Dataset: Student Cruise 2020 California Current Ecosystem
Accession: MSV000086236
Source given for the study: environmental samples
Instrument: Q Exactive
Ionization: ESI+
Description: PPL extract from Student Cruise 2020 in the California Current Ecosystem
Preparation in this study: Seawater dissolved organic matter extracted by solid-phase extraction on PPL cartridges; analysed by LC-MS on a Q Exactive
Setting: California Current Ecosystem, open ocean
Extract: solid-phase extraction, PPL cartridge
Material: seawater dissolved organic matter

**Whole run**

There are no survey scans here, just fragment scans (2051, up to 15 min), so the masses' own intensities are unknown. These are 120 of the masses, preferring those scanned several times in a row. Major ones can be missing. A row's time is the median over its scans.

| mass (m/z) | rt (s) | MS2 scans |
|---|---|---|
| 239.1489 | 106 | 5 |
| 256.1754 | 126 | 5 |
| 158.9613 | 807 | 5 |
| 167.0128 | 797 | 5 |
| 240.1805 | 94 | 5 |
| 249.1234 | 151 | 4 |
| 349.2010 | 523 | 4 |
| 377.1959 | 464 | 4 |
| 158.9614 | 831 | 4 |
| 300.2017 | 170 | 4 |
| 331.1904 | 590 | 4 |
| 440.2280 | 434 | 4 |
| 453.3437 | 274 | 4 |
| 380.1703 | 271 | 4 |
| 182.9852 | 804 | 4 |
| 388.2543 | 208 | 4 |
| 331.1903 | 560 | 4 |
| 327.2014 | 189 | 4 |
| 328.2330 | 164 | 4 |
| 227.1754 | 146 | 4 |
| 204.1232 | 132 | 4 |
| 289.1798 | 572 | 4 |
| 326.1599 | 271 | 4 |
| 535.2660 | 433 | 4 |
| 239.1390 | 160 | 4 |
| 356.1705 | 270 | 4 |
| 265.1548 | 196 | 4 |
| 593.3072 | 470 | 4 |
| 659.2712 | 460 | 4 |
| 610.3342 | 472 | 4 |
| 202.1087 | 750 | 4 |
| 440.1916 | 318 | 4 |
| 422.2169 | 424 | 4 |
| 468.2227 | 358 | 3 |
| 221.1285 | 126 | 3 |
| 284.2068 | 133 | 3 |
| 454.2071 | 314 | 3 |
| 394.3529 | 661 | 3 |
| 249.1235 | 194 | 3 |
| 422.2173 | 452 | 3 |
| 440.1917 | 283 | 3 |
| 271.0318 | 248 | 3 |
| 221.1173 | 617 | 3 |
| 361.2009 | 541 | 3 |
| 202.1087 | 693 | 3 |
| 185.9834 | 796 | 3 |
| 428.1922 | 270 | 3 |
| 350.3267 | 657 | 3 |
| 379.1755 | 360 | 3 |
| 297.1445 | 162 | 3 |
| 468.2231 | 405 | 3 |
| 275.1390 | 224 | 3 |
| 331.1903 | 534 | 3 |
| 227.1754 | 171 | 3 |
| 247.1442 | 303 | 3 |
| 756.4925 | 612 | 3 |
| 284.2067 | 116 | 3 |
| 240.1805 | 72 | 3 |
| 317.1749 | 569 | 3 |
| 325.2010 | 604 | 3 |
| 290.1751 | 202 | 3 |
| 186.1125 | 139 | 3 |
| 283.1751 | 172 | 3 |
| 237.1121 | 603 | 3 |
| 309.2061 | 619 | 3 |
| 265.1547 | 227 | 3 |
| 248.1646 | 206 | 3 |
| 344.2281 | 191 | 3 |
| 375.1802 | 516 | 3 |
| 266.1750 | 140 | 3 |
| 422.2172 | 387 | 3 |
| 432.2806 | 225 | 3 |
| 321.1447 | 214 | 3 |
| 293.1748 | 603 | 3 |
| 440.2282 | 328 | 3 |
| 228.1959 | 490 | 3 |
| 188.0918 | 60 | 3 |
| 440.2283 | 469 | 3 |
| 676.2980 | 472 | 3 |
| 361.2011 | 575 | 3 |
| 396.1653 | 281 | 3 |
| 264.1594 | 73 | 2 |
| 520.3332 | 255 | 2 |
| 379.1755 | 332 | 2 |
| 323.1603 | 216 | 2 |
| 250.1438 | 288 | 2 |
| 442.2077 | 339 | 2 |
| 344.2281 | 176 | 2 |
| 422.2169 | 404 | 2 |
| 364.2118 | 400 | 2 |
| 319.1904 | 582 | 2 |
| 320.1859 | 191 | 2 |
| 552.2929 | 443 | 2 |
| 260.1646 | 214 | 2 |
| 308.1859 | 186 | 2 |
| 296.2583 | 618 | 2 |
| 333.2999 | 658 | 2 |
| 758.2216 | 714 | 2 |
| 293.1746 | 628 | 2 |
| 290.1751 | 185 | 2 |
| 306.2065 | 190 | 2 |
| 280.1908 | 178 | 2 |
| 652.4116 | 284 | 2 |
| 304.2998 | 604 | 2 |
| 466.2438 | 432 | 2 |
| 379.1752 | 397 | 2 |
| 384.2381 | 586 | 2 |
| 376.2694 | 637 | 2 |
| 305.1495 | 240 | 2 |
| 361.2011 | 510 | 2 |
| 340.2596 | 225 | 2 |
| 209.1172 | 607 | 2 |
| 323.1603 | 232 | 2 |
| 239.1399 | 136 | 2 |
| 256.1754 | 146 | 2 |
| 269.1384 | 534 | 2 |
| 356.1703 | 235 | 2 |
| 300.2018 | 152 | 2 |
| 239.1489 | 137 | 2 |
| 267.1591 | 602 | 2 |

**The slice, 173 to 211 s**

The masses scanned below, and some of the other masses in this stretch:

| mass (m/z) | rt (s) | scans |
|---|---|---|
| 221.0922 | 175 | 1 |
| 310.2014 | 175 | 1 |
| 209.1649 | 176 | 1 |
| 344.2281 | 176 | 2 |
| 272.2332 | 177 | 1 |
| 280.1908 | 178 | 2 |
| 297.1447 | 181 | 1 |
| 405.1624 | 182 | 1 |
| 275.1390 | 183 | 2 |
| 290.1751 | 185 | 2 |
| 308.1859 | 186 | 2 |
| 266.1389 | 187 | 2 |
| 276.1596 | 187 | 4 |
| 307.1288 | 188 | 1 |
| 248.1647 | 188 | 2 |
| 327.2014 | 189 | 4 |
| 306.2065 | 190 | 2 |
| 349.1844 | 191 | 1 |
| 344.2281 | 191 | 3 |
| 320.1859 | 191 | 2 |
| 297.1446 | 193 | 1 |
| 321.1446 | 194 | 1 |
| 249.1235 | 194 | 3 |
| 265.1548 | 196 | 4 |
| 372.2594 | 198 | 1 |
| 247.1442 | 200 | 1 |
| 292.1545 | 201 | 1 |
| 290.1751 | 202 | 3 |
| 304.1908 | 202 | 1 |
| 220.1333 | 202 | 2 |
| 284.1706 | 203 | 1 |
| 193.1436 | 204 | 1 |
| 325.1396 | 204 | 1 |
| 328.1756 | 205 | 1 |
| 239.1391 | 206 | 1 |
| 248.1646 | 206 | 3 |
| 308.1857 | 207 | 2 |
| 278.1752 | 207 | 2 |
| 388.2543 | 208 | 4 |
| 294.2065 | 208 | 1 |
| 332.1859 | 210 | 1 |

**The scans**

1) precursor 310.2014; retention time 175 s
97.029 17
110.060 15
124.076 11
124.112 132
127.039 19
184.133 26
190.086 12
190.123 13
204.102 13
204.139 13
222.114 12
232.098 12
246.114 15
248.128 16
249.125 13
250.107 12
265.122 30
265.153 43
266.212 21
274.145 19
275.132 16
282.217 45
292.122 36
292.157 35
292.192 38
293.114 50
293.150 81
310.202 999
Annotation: Best ion formula, uncertain: C17H28NO4+.

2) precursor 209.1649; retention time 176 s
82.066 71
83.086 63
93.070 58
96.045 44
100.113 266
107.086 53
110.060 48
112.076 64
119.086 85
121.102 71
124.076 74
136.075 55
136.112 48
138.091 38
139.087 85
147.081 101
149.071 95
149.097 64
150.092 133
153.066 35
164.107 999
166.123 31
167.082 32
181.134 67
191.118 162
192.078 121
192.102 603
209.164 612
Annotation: Best ion formula, uncertain: C12H21N2O+.
Peak formulas, by exact mass:
  82.066 C5H8N+
  83.086 C6H11+
  93.070 C7H9+
  96.045 C5H6NO+
  100.113 C6H14N+
  107.086 C8H11+
  110.060 C6H8NO+
  112.076 C6H10NO+
  119.086 C9H11+
  121.102 C9H13+
  124.076 C7H10NO+
  136.075 C8H10NO+
  136.112 C9H14N+
  139.087 C7H11N2O+
  149.097 C10H13O+
  150.092 C9H12NO+
  164.107 C10H14NO+
  181.134 C10H17N2O+
  209.164 C12H21N2O+ (precursor)

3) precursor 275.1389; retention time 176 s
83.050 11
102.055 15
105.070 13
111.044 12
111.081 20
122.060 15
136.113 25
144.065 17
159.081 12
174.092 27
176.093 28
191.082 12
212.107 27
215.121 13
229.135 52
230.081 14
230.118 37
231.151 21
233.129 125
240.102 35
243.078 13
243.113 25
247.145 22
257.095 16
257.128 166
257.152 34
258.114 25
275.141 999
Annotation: Composition C15H19N2O3+; not identified further.
Peak formulas, by exact mass:
  83.050 C5H7O+
  102.055 C4H8NO2+
  105.070 C8H9+
  111.044 C6H7O2+
  111.081 C7H11O+
  122.060 C7H8NO+
  136.113 C9H14N+
  144.065 C6H10NO3+
  159.081 C11H11O+
  174.092 C11H12NO+
  191.082 C10H11N2O2+
  212.107 C14H14NO+
  230.081 C13H12NO3+
  230.118 C14H16NO2+
  233.129 C13H17N2O2+
  240.102 C15H14NO2+
  243.113 C14H15N2O2+
  247.145 C14H19N2O2+
  258.114 C15H16NO3+
  275.141 C15H19N2O3+ (precursor)

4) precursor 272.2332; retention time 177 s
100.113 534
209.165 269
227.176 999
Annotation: Losses from the precursor: C2H7N to 227.176. Ranked ion formulas (unconfirmed): C14H30N3O2+ 0.82. The first would be C14H29N3O2 as [M+H]+. Assuming C14H30N3O2+: peaks explained: 227.176 C12H23N2O2+, 209.165 C12H21N2O+, 100.113 C6H14N+.

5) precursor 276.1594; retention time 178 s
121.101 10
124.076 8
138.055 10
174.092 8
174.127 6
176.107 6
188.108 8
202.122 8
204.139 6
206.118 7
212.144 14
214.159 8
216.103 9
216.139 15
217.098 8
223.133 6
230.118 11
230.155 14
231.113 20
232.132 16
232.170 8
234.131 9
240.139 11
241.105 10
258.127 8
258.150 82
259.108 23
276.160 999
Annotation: Composition C16H22NO3+; not identified further.
Possible structures for C16H21NO3 [M+H]+ (probability):
  Annotine, CC12CC34C5CCCN3CC=CC4(O)C1CC5OC2=O (0.13)
  other (0.87)
Peak formulas, by exact mass:
  121.101 C9H13+
  124.076 C7H10NO+
  138.055 C7H8NO2+
  174.092 C11H12NO+
  174.127 C12H16N+
  176.107 C11H14NO+
  188.108 C12H14NO+
  204.139 C13H18NO+
  206.118 C12H16NO2+
  212.144 C15H18N+
  214.159 C15H20N+
  216.103 C13H14NO2+
  216.139 C14H18NO+
  223.133 C13H19O3+
  230.118 C14H16NO2+
  230.155 C15H20NO+
  232.170 C15H22NO+
  240.139 C16H18NO+
  258.127 C16H18O3+•
  258.150 C16H20NO2+
  276.160 C16H22NO3+ (precursor)

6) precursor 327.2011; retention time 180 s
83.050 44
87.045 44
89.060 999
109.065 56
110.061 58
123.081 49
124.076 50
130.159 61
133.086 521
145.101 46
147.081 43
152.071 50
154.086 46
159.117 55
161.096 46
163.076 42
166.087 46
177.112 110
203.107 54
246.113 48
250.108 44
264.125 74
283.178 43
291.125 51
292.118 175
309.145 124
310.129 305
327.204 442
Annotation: Tentatively heptaethylene glycol, OCCOCCOCCOCCOCCOCCOCCO or a related isomer (C14H30O8, [M+H]+).
Possible structures for C14H30O8 [M+H]+ (probability):
  heptaethylene glycol, OCCOCCOCCOCCOCCOCCOCCO (0.13)
  other (0.87)
Peak formulas, by exact mass:
  83.050 C5H7O+
  87.045 C4H7O2+
  89.060 C4H9O2+
  109.065 C7H9O+
  123.081 C8H11O+
  147.081 C10H11O+
  159.117 C12H15+
  161.096 C11H13O+
  163.076 C10H11O2+
  177.112 C8H17O4+
  327.204 C14H31O8+ (precursor)

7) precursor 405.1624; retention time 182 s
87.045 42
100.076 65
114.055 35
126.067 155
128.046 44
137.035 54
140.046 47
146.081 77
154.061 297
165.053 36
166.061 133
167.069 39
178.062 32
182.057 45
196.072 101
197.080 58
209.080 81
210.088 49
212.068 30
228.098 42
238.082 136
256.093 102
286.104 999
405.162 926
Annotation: Fragments with one fitting formula: 166.061 C7H8N3O2+, 154.061 C6H8N3O2+, 146.081 C6H12NO3+, 137.035 C6H5N2O2+, 126.067 C5H8N3O+, 100.076 C5H10NO+. Ranked ion formulas (unconfirmed): C15H25N4O9+ 0.13.

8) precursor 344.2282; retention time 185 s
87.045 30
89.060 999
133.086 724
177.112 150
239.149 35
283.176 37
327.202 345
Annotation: Elutes with scan 6, and together they fit one molecule, C14H30O8, as [M+H]+ there and [M+NH4]+ here. [M+NH4]+ of C14H30O8: heptaethylene glycol, OCCOCCOCCOCCOCCOCCOCCO. Likely class: Organooxygen compounds.
Possible structures for C14H30O8 [M+NH4]+ (probability):
  heptaethylene glycol, OCCOCCOCCOCCOCCOCCOCCO (0.96)
  other (0.04)
Peak formulas, by exact mass:
  89.060 C4H9O2+
  177.112 C8H17O4+
  327.202 C14H31O8+

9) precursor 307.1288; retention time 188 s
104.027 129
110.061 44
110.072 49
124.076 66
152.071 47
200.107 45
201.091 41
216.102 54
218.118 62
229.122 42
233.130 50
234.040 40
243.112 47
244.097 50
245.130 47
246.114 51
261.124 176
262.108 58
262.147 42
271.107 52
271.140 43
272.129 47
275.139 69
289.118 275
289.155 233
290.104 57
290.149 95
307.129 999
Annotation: Best ion formula, uncertain: C15H19N2O5+.
Peak formulas, by exact mass:
  104.027 C7H4O+•
  110.061 C6H8NO+
  124.076 C7H10NO+
  152.071 C8H10NO2+
  200.107 C13H14NO+
  201.091 C13H13O2+
  216.102 C13H14NO2+
  218.118 C13H16NO2+
  233.130 C13H17N2O2+
  234.040 C11H8NO5+
  244.097 C14H14NO3+
  245.130 C14H17N2O2+
  246.114 C14H16NO3+
  261.124 C14H17N2O3+
  262.108 C14H16NO4+
  289.118 C15H17N2O4+
  290.104 C15H16NO5+
  307.129 C15H19N2O5+ (precursor)

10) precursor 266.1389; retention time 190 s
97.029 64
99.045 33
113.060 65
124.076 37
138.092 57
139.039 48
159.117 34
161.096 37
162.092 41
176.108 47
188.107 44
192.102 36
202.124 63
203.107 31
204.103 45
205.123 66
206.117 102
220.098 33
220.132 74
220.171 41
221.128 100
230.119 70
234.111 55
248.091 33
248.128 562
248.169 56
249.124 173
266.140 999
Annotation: Composition C14H20NO4+; not identified further.

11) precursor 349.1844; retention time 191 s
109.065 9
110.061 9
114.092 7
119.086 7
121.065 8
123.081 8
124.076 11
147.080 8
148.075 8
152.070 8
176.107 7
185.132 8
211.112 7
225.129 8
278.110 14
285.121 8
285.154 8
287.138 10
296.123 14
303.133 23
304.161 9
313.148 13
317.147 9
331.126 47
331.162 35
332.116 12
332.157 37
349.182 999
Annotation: Comes out with scan 8, and together they fit one molecule, C14H30O8, as [M+NH4]+ there and [M+Na]+ here. Without that clue: Fragments with one fitting formula: 124.076 C7H10NO+, 123.081 C8H11O+, 121.065 C8H9O+, 119.086 C9H11+, 114.092 C6H12NO+, 110.061 C6H8NO+, 109.065 C7H9O+.

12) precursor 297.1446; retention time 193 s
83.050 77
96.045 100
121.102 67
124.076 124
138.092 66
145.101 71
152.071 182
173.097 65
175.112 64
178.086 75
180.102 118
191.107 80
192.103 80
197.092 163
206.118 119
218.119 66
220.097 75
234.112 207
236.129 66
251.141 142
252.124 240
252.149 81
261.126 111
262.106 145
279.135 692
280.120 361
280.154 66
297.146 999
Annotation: Composition C14H21N2O5+; not identified further.
Peak formulas, by exact mass:
  83.050 C5H7O+
  96.045 C5H6NO+
  121.102 C9H13+
  124.076 C7H10NO+
  138.092 C8H12NO+
  152.071 C8H10NO2+
  173.097 C12H13O+
  175.112 C12H15O+
  178.086 C10H12NO2+
  180.102 C10H14NO2+
  191.107 C12H15O2+
  192.103 C11H14NO2+
  197.092 C9H13N2O3+
  206.118 C12H16NO2+
  218.119 C13H16NO2+
  220.097 C12H14NO3+
  236.129 C13H18NO3+
  252.124 C13H18NO4+
  279.135 C14H19N2O4+
  280.120 C14H18NO5+
  297.146 C14H21N2O5+ (precursor)

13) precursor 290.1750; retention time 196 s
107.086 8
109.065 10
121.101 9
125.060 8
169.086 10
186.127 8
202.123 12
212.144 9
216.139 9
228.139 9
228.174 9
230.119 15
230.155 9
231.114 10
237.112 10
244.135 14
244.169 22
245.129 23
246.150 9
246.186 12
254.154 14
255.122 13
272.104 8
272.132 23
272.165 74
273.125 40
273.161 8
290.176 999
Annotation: Composition C17H24NO3+; not identified further.
Peak formulas, by exact mass:
  107.086 C8H11+
  109.065 C7H9O+
  121.101 C9H13+
  125.060 C7H9O2+
  169.086 C9H13O3+
  202.123 C13H16NO+
  212.144 C15H18N+
  216.139 C14H18NO+
  228.139 C15H18NO+
  230.119 C14H16NO2+
  230.155 C15H20NO+
  244.135 C15H18NO2+
  244.169 C16H22NO+
  246.150 C15H20NO2+
  246.186 C16H24NO+
  254.154 C17H20NO+
  272.165 C17H22NO2+
  290.176 C17H24NO3+ (precursor)

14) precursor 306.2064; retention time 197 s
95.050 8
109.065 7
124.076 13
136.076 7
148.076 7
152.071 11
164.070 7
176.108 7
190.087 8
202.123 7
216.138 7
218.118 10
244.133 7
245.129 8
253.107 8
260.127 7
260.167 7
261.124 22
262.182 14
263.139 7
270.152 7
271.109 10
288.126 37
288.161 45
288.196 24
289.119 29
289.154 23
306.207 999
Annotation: Best ion formula, uncertain: C18H28NO3+.

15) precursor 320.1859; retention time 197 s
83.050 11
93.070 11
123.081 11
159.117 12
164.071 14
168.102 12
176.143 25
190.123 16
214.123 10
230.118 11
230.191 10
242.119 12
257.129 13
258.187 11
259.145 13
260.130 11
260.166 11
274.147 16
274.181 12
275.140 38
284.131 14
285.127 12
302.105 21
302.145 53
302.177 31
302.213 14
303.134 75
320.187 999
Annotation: C18H26NO4+; most likely C18H25NO4 as [M+H]+. No structure assigned.

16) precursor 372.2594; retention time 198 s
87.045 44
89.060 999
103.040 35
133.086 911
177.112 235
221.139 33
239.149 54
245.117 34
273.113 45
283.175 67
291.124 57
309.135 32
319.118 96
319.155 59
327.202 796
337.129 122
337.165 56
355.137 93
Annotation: C16H38NO8+; most likely C16H34O8 as [M+NH4]+. No structure assigned. Likely class: Organooxygen compounds.
Possible structures for C16H34O8 [M+NH4]+ (probability):
  CCOCCOCCOCCOCCOCCOCCOCCO (0.20)
  other (0.80)
Peak formulas, by exact mass:
  87.045 C4H7O2+
  89.060 C4H9O2+
  177.112 C8H17O4+
  239.149 C10H23O6+
  283.175 C12H27O7+
  327.202 C14H31O8+

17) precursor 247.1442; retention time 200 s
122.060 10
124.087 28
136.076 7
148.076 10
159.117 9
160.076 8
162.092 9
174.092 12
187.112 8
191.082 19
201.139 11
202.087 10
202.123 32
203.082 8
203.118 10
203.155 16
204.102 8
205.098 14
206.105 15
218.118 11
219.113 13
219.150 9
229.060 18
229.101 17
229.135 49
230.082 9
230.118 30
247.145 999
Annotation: Composition C14H19N2O2+; not identified further.
Peak formulas, by exact mass:
  122.060 C7H8NO+
  136.076 C8H10NO+
  148.076 C9H10NO+
  159.117 C12H15+
  160.076 C10H10NO+
  162.092 C10H12NO+
  174.092 C11H12NO+
  187.112 C13H15O+
  191.082 C10H11N2O2+
  201.139 C13H17N2+
  202.087 C12H12NO2+
  202.123 C13H16NO+
  203.082 C11H11N2O2+
  203.118 C12H15N2O+
  203.155 C13H19N2+
  204.102 C12H14NO2+
  205.098 C11H13N2O2+
  206.105 C11H14N2O2+•
  218.118 C13H16NO2+
  219.113 C12H15N2O2+
  219.150 C13H19N2O+
  229.135 C14H17N2O+
  230.118 C14H16NO2+
  247.145 C14H19N2O2+ (precursor)

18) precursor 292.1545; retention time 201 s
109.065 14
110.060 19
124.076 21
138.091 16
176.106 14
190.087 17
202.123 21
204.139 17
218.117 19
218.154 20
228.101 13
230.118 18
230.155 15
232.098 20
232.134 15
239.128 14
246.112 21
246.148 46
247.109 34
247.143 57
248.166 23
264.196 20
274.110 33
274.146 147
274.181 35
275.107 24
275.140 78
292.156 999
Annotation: Composition C16H22NO4+; not identified further.

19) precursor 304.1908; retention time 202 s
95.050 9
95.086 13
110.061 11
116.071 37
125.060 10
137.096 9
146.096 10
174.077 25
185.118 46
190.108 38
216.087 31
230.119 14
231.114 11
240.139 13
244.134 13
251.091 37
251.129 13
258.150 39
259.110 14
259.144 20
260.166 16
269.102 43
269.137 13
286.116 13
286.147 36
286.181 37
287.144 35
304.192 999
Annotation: Composition C18H26NO3+; not identified further.
Peak formulas, by exact mass:
  95.050 C6H7O+
  95.086 C7H11+
  110.061 C6H8NO+
  116.071 C5H10NO2+
  125.060 C7H9O2+
  137.096 C9H13O+
  146.096 C10H12N+
  185.118 C10H17O3+
  230.119 C14H16NO2+
  240.139 C16H18NO+
  244.134 C15H18NO2+
  258.150 C16H20NO2+
  260.166 C16H22NO2+
  286.181 C18H24NO2+
  304.192 C18H26NO3+ (precursor)

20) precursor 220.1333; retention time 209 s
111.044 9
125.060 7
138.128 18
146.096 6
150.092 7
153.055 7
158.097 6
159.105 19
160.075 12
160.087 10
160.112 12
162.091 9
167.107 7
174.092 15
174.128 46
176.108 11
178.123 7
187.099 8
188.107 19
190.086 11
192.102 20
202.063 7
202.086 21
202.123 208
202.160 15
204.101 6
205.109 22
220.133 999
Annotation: Composition C13H18NO2+; not identified further.
Peak formulas, by exact mass:
  111.044 C6H7O2+
  138.128 C9H16N+
  160.075 C10H10NO+
  160.112 C11H14N+
  162.091 C10H12NO+
  174.092 C11H12NO+
  174.128 C12H16N+
  176.108 C11H14NO+
  188.107 C12H14NO+
  190.086 C11H12NO2+
  192.102 C11H14NO2+
  202.123 C13H16NO+
  205.109 C12H15NO2+•
  220.133 C13H18NO2+ (precursor)

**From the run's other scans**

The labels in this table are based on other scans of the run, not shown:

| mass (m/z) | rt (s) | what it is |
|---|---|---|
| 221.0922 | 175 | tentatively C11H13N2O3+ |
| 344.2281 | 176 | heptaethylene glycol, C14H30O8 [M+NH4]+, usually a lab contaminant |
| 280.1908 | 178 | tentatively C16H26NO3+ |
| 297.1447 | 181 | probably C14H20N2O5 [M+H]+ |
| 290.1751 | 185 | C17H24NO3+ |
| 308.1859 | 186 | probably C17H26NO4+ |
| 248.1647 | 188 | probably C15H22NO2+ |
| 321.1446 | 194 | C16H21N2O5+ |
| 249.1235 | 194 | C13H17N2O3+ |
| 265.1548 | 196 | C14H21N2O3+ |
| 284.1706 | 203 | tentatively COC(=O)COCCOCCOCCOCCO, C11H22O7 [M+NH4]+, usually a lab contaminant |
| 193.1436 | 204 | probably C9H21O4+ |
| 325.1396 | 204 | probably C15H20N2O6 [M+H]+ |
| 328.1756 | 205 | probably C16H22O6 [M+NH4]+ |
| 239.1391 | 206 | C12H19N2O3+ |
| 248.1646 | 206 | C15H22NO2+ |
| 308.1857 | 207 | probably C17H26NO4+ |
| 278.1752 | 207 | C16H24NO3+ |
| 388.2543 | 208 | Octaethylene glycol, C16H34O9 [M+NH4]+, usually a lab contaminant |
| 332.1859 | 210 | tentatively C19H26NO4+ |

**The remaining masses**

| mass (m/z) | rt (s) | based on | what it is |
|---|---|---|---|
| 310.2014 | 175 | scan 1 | tentatively C17H28NO4+ |
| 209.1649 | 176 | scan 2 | tentatively C12H21N2O+ |
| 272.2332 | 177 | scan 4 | unknown |
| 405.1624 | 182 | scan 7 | unknown |
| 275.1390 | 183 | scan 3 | C15H19N2O3+ |
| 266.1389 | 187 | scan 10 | probably C14H20NO4+ |
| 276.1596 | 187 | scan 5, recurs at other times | C16H22NO3+ (perhaps background, or a peak's tail) |
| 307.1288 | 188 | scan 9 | tentatively C15H19N2O5+ |
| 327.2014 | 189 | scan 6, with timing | probably [M+H]+ of the molecule that gives 344.2281 (heptaethylene glycol), usually a lab contaminant |
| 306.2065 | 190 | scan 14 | tentatively C18H28NO3+ |
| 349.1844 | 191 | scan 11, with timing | probably [M+Na]+ of the molecule that gives 344.2281 (heptaethylene glycol), usually a lab contaminant |
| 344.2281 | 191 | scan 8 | heptaethylene glycol, C14H30O8 [M+NH4]+, usually a lab contaminant |
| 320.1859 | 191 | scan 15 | probably C18H25NO4 [M+H]+ |
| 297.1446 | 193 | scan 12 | C14H21N2O5+ |
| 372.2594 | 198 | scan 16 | probably C16H34O8 [M+NH4]+ |
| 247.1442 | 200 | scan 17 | C14H19N2O2+ |
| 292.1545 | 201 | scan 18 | probably C16H22NO4+ |
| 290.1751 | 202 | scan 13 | C17H24NO3+ |
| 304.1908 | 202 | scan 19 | C18H26NO3+ |
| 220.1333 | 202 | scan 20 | C13H18NO2+ |
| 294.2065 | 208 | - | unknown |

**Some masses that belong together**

- At 191 s, 3 masses probably come from one molecule, heptaethylene glycol (C14H30O8), usually a lab contaminant: 344.2281 [M+NH4]+, 327.2014 [M+H]+ and 349.1844 [M+Na]+.